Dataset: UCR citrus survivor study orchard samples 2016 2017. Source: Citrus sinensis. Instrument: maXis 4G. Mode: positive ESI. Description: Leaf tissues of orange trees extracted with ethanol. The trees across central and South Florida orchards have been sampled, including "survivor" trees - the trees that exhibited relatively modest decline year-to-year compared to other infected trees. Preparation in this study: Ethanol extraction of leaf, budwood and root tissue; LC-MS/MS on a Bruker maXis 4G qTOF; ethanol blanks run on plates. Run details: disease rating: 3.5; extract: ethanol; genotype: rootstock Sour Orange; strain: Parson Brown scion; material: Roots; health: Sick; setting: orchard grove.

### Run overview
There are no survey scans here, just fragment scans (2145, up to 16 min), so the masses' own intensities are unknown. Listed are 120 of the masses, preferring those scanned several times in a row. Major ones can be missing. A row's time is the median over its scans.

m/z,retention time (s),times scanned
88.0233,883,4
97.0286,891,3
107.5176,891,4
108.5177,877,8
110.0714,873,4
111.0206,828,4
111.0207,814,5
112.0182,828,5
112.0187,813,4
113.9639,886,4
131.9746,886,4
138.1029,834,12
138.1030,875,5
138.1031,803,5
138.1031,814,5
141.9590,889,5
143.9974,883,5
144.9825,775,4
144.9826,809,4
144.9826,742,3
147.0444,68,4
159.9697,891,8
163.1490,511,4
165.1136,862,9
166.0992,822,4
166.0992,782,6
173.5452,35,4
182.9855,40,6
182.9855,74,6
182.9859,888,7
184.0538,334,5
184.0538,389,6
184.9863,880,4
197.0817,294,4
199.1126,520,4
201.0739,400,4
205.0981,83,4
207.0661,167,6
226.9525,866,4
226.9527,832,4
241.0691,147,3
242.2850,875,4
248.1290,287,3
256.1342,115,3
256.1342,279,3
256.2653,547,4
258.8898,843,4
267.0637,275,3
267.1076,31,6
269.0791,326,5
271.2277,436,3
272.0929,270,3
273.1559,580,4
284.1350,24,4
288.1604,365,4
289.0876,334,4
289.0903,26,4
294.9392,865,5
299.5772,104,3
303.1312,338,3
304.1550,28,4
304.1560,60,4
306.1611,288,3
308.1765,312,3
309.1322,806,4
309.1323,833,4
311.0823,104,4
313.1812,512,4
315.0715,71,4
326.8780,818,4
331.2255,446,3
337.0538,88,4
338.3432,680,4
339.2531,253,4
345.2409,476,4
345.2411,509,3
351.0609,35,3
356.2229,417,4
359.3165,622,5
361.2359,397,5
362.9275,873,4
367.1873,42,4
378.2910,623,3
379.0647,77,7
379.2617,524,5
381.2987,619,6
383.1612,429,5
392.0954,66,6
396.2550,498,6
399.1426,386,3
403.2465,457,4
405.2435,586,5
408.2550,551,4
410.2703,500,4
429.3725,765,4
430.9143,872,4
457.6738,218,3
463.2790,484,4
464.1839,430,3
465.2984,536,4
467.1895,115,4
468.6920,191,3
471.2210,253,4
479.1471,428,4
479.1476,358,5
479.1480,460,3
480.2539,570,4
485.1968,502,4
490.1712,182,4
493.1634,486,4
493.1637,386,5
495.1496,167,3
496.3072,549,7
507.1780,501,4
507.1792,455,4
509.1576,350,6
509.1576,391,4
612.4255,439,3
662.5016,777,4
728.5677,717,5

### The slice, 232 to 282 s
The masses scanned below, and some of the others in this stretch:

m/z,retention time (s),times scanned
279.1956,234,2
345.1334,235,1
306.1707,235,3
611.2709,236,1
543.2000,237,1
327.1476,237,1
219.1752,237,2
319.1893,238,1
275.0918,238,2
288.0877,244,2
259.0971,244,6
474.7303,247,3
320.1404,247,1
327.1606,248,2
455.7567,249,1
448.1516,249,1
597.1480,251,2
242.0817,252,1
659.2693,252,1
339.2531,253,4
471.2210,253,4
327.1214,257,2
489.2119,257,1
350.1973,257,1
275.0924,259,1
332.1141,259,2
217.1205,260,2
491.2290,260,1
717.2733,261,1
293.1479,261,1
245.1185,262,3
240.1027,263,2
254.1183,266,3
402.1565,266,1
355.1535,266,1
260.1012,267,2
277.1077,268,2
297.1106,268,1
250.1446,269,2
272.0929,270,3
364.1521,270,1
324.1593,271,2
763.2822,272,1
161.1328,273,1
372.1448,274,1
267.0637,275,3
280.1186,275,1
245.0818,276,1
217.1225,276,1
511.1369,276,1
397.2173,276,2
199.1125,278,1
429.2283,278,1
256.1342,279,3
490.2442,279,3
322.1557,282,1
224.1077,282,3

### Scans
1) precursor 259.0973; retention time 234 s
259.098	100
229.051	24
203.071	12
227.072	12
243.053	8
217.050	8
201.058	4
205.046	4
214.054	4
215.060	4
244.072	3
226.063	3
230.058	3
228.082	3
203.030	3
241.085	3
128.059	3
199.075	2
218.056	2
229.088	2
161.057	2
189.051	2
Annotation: C15H15O4+; most likely C15H14O4 as [M+H]+. No structure assigned. Estimated probability 0.85.
Chance of each structure for C15H14O4 [M+H]+: 0.24 Xanthoxyletin, COc1c2c(cc3oc(=O)ccc13)OC(C)(C)C=C2 | 0.07 5-Methoxyseselin, COc1cc2c(c3oc(=O)ccc13)C=CC(C)(C)O2 | 0.69 none of these
Annotated peaks: m/z 259.098 precursor | m/z 241.085 C15H13O3+ loss of H2O | m/z 229.088 C14H13O3+ loss of CH2O | m/z 229.051 C13H9O4+ loss of C2H6 | m/z 227.072 C14H11O3+ loss of CH4O | m/z 217.050 C12H9O4+ loss of C3H6 | m/z 203.071 C12H11O3+ loss of C3H4O | m/z 199.075 C13H11O2+ loss of C2H4O2

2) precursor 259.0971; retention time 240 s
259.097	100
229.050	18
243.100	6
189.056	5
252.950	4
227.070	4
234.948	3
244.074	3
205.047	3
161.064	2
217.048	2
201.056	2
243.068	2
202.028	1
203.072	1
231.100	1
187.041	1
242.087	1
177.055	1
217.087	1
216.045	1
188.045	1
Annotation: C15H15O4+; most likely C15H14O4 as [M+H]+. No structure assigned. Estimated probability 0.81.
Chance of each structure for C15H14O4 [M+H]+: 0.04 4-methoxy-8,8-dimethylpyrano[2,3-f]chromen-2-one, COc1cc(=O)oc2c3c(ccc12)OC(C)(C)C=C3 | 0.04 5-Methoxyseselin, COc1cc2c(c3oc(=O)ccc13)C=CC(C)(C)O2 | 0.04 Xanthoxyletin, COc1c2c(cc3oc(=O)ccc13)OC(C)(C)C=C2 | 0.03 Alloxanthoxyletin, COc1cc2oc(=O)ccc2c2c1C=CC(C)(C)O2 | 0.85 none of these
Annotated peaks: m/z 259.097 precursor | m/z 229.050 C13H9O4+ loss of C2H6 | m/z 227.070 C14H11O3+ loss of CH4O | m/z 217.087 C13H13O3+ loss of C2H2O | m/z 217.048 C12H9O4+ loss of C3H6 | m/z 203.072 C12H11O3+ loss of C3H4O | m/z 201.056 C12H9O3+ loss of C3H6O | m/z 189.056 C11H9O3+ loss of C4H6O | m/z 187.041 C11H7O3+ loss of C4H8O | m/z 177.055 C10H9O3+ loss of C5H6O

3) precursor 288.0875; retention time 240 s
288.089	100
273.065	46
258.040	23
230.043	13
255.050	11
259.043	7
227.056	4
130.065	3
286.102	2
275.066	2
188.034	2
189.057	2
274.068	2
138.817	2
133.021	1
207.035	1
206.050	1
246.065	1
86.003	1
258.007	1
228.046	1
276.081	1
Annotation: C15H14NO5+; most likely C15H13NO5 as [M+H]+. No structure assigned. Estimated probability 0.96. Likely class: Quinolines and derivatives.
Chance of each structure for C15H13NO5 [M+H]+: 0.24 Citrusinine II, COc1c(O)cc(O)c2c(=O)c3cccc(O)c3n(C)c12 | 0.05 COc1c(O)cc(OC)c2c(=O)c3cccc(O)c3[nH]c12 (in silico) | 0.71 none of these
Annotated peaks: m/z 288.089 precursor | m/z 258.040 C13H8NO5+ loss of C2H6 | m/z 230.043 C12H8NO4+ loss of C3H6O | m/z 188.034 C10H6NO3+ loss of C5H8O2 | m/z 130.065 C9H8N+ loss of C6H6O5

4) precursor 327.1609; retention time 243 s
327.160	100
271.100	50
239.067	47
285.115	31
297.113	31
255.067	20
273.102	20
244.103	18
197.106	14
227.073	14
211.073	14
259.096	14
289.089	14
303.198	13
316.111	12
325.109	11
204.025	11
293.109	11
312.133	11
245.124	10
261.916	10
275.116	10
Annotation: Composition C20H23O4+; not identified further. This scan alone may not settle the call.

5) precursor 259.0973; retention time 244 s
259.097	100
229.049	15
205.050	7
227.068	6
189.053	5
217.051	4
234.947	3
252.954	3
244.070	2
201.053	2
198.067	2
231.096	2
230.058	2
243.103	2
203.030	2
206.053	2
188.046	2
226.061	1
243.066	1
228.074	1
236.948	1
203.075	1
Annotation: C15H15O4+; most likely C15H14O4 as [M+H]+. No structure assigned. This scan alone may not settle the call. Estimated probability 0.76.
Chance of each structure for C15H14O4 [M+H]+: 0.12 4-methoxy-8,8-dimethylpyrano[2,3-f]chromen-2-one, COc1cc(=O)oc2c3c(ccc12)OC(C)(C)C=C3 | 0.08 Alloxanthoxyletin, COc1cc2oc(=O)ccc2c2c1C=CC(C)(C)O2 | 0.07 Xanthoxyletin, COc1c2c(cc3oc(=O)ccc13)OC(C)(C)C=C2 | 0.05 5-Methoxyseselin, COc1cc2c(c3oc(=O)ccc13)C=CC(C)(C)O2 | 0.03 5-methoxy-2,2-dimethylpyrano[3,2-h]chromen-9-one, COc1cc2ccc(=O)oc2c2c1C=CC(C)(C)O2 | 0.65 none of these
Annotated peaks: m/z 259.097 precursor | m/z 243.066 C14H11O4+ loss of CH4 | m/z 229.049 C13H9O4+ loss of C2H6 | m/z 217.051 C12H9O4+ loss of C3H6 | m/z 205.050 C11H9O4+ loss of C4H6 | m/z 201.053 C12H9O3+ loss of C3H6O

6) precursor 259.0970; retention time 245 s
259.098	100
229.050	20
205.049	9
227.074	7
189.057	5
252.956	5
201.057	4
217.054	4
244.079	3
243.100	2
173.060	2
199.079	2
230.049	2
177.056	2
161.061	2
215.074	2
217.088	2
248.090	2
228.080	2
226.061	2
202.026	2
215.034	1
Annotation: C15H15O4+; most likely C15H14O4 as [M+H]+. No structure assigned. Estimated probability 0.87.
Chance of each structure for C15H14O4 [M+H]+: 0.24 Xanthoxyletin, COc1c2c(cc3oc(=O)ccc13)OC(C)(C)C=C2 | 0.07 5-Methoxyseselin, COc1cc2c(c3oc(=O)ccc13)C=CC(C)(C)O2 | 0.69 none of these
Annotated peaks: m/z 259.098 precursor | m/z 229.050 C13H9O4+ loss of C2H6 | m/z 217.088 C13H13O3+ loss of C2H2O | m/z 215.034 C12H7O4+ loss of C3H8 | m/z 205.049 C11H9O4+ loss of C4H6 | m/z 201.057 C12H9O3+ loss of C3H6O | m/z 177.056 C10H9O3+ loss of C5H6O | m/z 173.060 C11H9O2+ loss of C4H6O2 | m/z 161.061 C10H9O2+ loss of C5H6O2

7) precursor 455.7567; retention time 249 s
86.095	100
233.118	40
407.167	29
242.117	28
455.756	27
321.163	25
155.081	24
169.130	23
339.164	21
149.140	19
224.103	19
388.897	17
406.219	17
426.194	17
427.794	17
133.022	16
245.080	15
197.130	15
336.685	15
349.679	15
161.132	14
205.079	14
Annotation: Small ions: 149.140 C5H17N4O+. Formula: undetermined. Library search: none.

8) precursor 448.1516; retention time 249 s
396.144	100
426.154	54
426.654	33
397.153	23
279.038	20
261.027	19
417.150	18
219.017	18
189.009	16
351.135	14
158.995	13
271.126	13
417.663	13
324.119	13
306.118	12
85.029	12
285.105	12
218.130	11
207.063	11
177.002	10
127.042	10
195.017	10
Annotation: Small ions: 85.029 C4H5O2+. Formula: undetermined. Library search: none.

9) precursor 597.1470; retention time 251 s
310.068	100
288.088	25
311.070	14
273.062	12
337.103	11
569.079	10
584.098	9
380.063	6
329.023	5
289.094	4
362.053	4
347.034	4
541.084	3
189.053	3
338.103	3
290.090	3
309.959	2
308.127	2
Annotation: Composition C30H26N2NaO10+; not identified further. Estimated probability 0.96.
Annotated peaks: m/z 362.053 C16H12NO9+ | m/z 288.088 C15H14NO5+

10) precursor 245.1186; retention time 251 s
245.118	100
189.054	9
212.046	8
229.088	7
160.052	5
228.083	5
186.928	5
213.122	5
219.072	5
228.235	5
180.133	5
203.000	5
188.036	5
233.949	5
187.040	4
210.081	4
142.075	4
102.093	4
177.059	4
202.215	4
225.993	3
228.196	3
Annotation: Composition C15H17O3+; not identified further. This scan alone may not settle the call.

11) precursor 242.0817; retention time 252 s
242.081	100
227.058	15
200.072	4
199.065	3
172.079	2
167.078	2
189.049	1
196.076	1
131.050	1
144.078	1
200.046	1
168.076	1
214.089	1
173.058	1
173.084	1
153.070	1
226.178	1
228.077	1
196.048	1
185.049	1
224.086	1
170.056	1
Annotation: C14H12NO3+; most likely C14H11NO3 as [M+H]+. No structure assigned. Estimated probability 0.95. Likely class: Quinolines and derivatives.
Chance of each structure for C14H11NO3 [M+H]+: 0.49 1,3-dihydroxy-N-methylacridone, Cn1c2ccccc2c(=O)c2c(O)cc(O)cc21 | 0.06 3,8-dihydroxy-5-methylphenanthridin-6-one, Cn1c(=O)c2cc(O)ccc2c2ccc(O)cc21 | 0.05 1,3-dihydroxy-8-methyl-10H-acridin-9-one, Cc1cccc2[nH]c3cc(O)cc(O)c3c(=O)c12 | 0.40 none of these
Annotated peaks: m/z 242.081 precursor | m/z 200.072 C12H10NO2+ loss of C2H2O | m/z 196.076 C13H10NO+ loss of CH2O2 | m/z 153.070 C12H9+ loss of C2H3NO3 | m/z 131.050 C9H7O+ loss of C5H5NO2

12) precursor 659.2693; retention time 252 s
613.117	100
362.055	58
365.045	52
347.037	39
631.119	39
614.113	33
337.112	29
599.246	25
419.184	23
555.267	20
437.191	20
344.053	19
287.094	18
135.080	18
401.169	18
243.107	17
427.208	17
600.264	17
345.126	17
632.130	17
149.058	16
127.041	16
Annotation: Tentative composition C32H44NaO13+. This ion alone may not settle the call. Estimated probability 0.73.
Annotated peaks: m/z 599.246 C30H40NaO11+ loss of C2H4O2 | m/z 437.191 C24H30NaO6+ | m/z 427.208 C23H32NaO6+ | m/z 419.184 C24H28NaO5+ | m/z 401.169 C15H29O12+ | m/z 287.094 C16H15O5+ | m/z 243.107 C8H19O8+ | m/z 149.058 C7H10NaO2+ | m/z 127.041 C6H7O3+

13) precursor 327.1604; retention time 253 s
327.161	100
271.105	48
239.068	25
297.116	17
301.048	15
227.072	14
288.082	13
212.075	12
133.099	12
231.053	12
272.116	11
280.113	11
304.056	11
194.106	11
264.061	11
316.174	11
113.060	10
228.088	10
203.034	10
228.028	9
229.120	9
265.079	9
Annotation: Composition C20H23O4+; not identified further. This scan alone may not settle the call. Much of the strong signal is not assigned to this ion.

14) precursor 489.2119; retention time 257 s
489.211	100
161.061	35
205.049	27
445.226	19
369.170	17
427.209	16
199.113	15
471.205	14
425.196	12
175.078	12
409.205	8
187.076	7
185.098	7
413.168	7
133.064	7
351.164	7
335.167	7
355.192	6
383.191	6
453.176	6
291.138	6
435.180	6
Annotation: C26H33O9+; most likely C26H32O9 as [M+H]+. No structure assigned. Estimated probability 0.98.
Chance of each structure for C26H32O9 [M+H]+: 0.15 isolimonoic acid, CC1(C)OCC2(C(O)CC(=O)O)C1CC(=O)C1(C)C2CCC2(C)C(c3ccoc3)OC(=O)C3OC321 | 0.09 CC1(C)OC(=O)CC(O)C2(C)C1CC(=O)C1(C)C2C(O)CC2(C)C(c3ccoc3)OC(=O)C3OC321 | 0.06 Ichangin, CC(C)(O)C1CC(=O)C2(C)C(CCC3(C)C(c4ccoc4)OC(=O)C4OC432)C12COC(=O)CC2O | 0.03 CC1(C)OC(CC(=O)O)C2(CO)C1CC(=O)C1(C)C2CCC2(C)C(c3ccoc3)OC(=O)C3OC321 | 0.67 none of these
Annotated peaks: m/z 489.211 precursor | m/z 471.205 C26H31O8+ loss of H2O | m/z 445.226 C25H33O7+ loss of CO2 | m/z 435.180 C26H27O6+ loss of 3 H2O | m/z 427.209 C25H31O6+ loss of CH2O3 | m/z 425.196 C25H29O6+ loss of CH2O2 + H2O | m/z 409.205 C25H29O5+ loss of CH4O4 | m/z 369.170 C22H25O5+ loss of C4H8O4 | m/z 355.192 C22H27O4+ loss of C4H6O5 | m/z 351.164 C15H27O9+ loss of C11H6 | m/z 335.167 C22H23O3+ loss of C4H10O6 | m/z 291.138 C20H19O2+ loss of C6H14O7 | m/z 205.049 C11H9O4+ | m/z 199.113 C14H15O+ | m/z 187.076 C12H11O2+ | m/z 185.098 C13H13O+ | m/z 161.061 C10H9O2+

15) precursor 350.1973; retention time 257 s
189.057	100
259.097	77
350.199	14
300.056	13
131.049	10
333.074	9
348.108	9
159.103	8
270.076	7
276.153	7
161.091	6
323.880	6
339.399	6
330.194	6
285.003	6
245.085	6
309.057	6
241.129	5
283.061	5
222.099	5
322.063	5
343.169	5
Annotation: Small ions: 161.091 C6H13N2O3+. Formula: undetermined. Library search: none.

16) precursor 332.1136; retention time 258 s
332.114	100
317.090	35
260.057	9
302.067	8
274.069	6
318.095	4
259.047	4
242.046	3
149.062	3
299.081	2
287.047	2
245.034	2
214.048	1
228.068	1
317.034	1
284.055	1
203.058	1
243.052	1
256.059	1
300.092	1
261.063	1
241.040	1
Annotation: C17H18NO6+; most likely C17H17NO6 as [M+H]+. No structure assigned. Estimated probability 0.98.
Annotated peaks: m/z 332.114 precursor | m/z 302.067 C15H12NO6+ loss of C2H6 | m/z 260.057 C13H10NO5+ loss of C4H8O | m/z 242.046 C13H8NO4+ loss of C4H10O2

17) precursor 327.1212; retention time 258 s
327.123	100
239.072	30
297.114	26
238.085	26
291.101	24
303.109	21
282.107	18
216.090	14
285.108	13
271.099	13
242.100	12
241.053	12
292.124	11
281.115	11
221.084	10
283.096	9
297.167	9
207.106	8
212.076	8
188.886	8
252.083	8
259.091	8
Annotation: Losses from the precursor: 2 H2O to 291.101, CH2O2 to 281.115. Formula: undetermined. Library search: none.

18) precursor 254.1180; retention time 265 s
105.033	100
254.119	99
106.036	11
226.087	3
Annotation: Composition C16H16NO2+; not identified further. Estimated probability 0.98.
Annotated peaks: m/z 254.119 precursor | m/z 105.033 C7H5O+ loss of C9H11NO

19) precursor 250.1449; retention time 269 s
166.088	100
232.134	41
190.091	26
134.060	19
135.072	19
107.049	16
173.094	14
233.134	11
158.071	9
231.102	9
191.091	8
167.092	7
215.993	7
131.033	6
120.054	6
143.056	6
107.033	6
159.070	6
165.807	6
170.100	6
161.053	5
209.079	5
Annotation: Tentative composition C14H20NO3+. This scan alone may not settle the call. Estimated probability 0.89.
Annotated peaks: m/z 232.134 C14H18NO2+ loss of H2O | m/z 166.088 C9H12NO2+ loss of C5H8O | m/z 134.060 C8H8NO+ loss of C6H12O2 | m/z 107.049 C7H7O+ loss of C7H13NO2

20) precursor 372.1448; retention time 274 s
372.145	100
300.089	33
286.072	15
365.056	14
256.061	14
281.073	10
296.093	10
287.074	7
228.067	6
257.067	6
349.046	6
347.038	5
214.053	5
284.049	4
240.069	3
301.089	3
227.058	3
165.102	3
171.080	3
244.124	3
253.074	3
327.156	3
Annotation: Tentative composition C20H22NO6+. Estimated probability 0.60.
Chance of each structure for C20H21NO6 [M+H]+: 0.29 COc1c(O)c2c(c3c(=O)c4cccc(O)c4n(C)c13)OC(C)(C)C(O)C2 | 0.71 none of these
Annotated peaks: m/z 372.145 precursor | m/z 300.089 C16H14NO5+ loss of C4H8O | m/z 296.093 C17H14NO4+ loss of C3H8O2 | m/z 286.072 C15H12NO5+ loss of C5H10O | m/z 256.061 C14H10NO4+ loss of C6H12O2 | m/z 228.067 C13H10NO3+ loss of C7H12O3 | m/z 171.080 C12H11O+

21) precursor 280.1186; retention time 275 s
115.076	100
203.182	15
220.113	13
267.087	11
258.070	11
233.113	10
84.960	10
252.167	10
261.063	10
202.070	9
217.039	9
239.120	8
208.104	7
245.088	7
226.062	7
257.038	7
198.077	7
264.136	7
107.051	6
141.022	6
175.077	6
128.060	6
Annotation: Ranked ion formulas (unconfirmed): C14H18NO5+, score 0.35. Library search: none.

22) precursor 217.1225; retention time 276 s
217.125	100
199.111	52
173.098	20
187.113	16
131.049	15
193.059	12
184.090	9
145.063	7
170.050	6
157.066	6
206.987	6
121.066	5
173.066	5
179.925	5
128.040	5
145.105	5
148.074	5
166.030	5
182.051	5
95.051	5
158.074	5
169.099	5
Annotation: Losses from the precursor: CH2O to 187.113. Ranked ion formulas (unconfirmed): C14H17O2+, score 0.92. If C14H17O2+: fragment formulas: 199.111 C14H15O+, 187.113 C13H15O+, 173.098 C12H13O+, 157.066 C11H9O+, 131.049 C9H7O+, 121.066 C8H9O+, 95.051 C6H7O+. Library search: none.

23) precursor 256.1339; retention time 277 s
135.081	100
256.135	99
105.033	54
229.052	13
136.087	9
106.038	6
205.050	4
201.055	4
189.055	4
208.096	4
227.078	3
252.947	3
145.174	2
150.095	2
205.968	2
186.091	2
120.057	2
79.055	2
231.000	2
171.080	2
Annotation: Composition C16H18NO2+; not identified further. Estimated probability 1.00.
Annotated peaks: m/z 256.135 precursor | m/z 135.081 C9H11O+ loss of C7H7NO | m/z 105.033 C7H5O+ loss of C9H13NO

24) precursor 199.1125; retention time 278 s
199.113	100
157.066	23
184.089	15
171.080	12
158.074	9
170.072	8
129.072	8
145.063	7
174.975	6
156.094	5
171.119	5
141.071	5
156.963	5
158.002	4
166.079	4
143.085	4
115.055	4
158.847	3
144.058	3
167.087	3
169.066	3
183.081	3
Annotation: Composition C14H15O+; not identified further. Estimated probability 1.00.
Annotated peaks: m/z 199.113 precursor | m/z 183.081 C13H11O+ loss of CH4 | m/z 171.119 C13H15+ loss of CO | m/z 171.080 C12H11O+ loss of C2H4 | m/z 169.066 C12H9O+ loss of C2H6 | m/z 167.087 C13H11+ loss of CH4O | m/z 157.066 C11H9O+ loss of C3H6 | m/z 143.085 C11H11+ loss of C3H4O | m/z 141.071 C11H9+ loss of C3H6O | m/z 115.055 C9H7+ loss of C5H8O

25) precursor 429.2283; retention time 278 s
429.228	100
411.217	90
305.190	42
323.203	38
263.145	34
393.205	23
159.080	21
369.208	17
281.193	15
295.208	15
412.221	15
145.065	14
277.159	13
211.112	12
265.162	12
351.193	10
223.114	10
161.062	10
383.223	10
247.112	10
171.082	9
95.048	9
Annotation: C25H33O6+; most likely C25H32O6 as [M+H]+. No structure assigned. Estimated probability 0.79.
Annotated peaks: m/z 429.228 precursor | m/z 411.217 C25H31O5+ loss of H2O | m/z 393.205 C25H29O4+ loss of 2 H2O | m/z 383.223 C24H31O4+ loss of CH2O2 | m/z 369.208 C23H29O4+ loss of C2H4O2 | m/z 323.203 C22H27O2+ loss of C3H6O4 | m/z 305.190 C22H25O+ loss of C3H8O5 | m/z 295.208 C21H27O+ loss of C4H6O5 | m/z 277.159 C20H21O+ loss of C5H12O5 | m/z 265.162 C19H21O+ loss of C6H12O5 | m/z 263.145 C19H19O+ loss of C6H14O5 | m/z 211.112 C15H15O+ | m/z 171.082 C12H11O+ | m/z 159.080 C11H11O+ | m/z 145.065 C10H9O+

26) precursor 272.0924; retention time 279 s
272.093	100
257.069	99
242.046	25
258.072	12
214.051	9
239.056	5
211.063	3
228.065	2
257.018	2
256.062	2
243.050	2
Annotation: C15H14NO4+; most likely C15H13NO4 as [M+H]+. No structure assigned. Estimated probability 0.98.
Annotated peaks: m/z 272.093 precursor | m/z 242.046 C13H8NO4+ loss of C2H6 | m/z 214.051 C12H8NO3+ loss of C3H6O

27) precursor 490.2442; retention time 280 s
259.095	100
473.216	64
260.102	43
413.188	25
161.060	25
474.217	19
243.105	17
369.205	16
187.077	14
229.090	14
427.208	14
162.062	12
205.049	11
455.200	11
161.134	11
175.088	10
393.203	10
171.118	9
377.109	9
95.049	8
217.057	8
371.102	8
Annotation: Tentative composition C26H36NO8+. Estimated probability 0.58.
Chance of each structure for C26H32O8 [M+NH4]+: 0.45 CC1(C)OC2CC(=O)OCC23C1CC(O)C1(C)C3CCC2(C)C(c3ccoc3)OC(=O)C3OC321 | 0.55 none of these
Annotated peaks: m/z 473.216 C26H33O8+ loss of NH3 | m/z 369.205 C23H29O4+ loss of C3H7NO4 | m/z 259.095 C15H15O4+ | m/z 205.049 C11H9O4+ | m/z 187.077 C12H11O2+ | m/z 171.118 C13H15+ | m/z 161.134 C12H17+ | m/z 161.060 C10H9O2+ | m/z 95.049 C6H7O+

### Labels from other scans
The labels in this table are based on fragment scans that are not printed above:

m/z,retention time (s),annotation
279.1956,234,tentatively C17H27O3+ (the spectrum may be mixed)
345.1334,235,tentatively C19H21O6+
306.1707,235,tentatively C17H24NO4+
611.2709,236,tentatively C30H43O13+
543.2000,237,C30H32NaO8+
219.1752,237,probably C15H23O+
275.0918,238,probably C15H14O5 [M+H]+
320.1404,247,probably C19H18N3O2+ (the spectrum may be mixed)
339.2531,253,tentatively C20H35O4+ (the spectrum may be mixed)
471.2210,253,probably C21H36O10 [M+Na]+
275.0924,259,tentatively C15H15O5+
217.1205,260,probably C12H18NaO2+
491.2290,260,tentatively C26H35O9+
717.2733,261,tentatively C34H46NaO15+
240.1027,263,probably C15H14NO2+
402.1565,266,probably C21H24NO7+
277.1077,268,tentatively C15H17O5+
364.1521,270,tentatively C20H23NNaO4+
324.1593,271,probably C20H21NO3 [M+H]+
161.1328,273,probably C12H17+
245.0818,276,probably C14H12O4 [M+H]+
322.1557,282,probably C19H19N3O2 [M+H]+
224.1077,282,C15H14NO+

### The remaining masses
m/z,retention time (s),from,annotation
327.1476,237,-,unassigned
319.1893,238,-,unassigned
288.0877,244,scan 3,probably C15H13NO5 [M+H]+
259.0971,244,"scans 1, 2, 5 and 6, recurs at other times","probably C15H14O4 [M+H]+ (perhaps background, or a peak's tail)"
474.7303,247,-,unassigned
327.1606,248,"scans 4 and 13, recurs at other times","probably C20H23O4+ (perhaps background, or a peak's tail)"
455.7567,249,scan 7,unassigned
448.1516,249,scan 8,unassigned
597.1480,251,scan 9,C30H26N2NaO10+
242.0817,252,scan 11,probably C14H11NO3 [M+H]+
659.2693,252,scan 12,tentatively C32H44NaO13+
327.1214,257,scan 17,unassigned
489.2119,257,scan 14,probably C26H32O9 [M+H]+
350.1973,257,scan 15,unassigned
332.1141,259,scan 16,probably C17H17NO6 [M+H]+
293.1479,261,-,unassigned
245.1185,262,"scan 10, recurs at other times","probably C15H17O3+ (perhaps background, or a peak's tail)"
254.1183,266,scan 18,C16H16NO2+
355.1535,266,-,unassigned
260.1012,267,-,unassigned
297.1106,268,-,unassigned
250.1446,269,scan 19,tentatively C14H20NO3+
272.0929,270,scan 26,probably C15H13NO4 [M+H]+
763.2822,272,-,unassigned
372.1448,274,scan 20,tentatively C20H22NO6+
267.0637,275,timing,probably [M+Na]+ of the molecule that gives 245.0818 (C14H12O4)
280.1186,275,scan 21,unassigned
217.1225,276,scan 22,unassigned
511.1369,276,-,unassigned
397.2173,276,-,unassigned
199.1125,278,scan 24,C14H15O+
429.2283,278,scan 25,probably C25H32O6 [M+H]+
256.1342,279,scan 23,C16H18NO2+
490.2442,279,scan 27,tentatively C26H36NO8+

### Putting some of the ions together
- At 276 s, 2 masses probably come from one molecule, C14H12O4: 245.0818 [M+H]+ and 267.0637 [M+Na]+.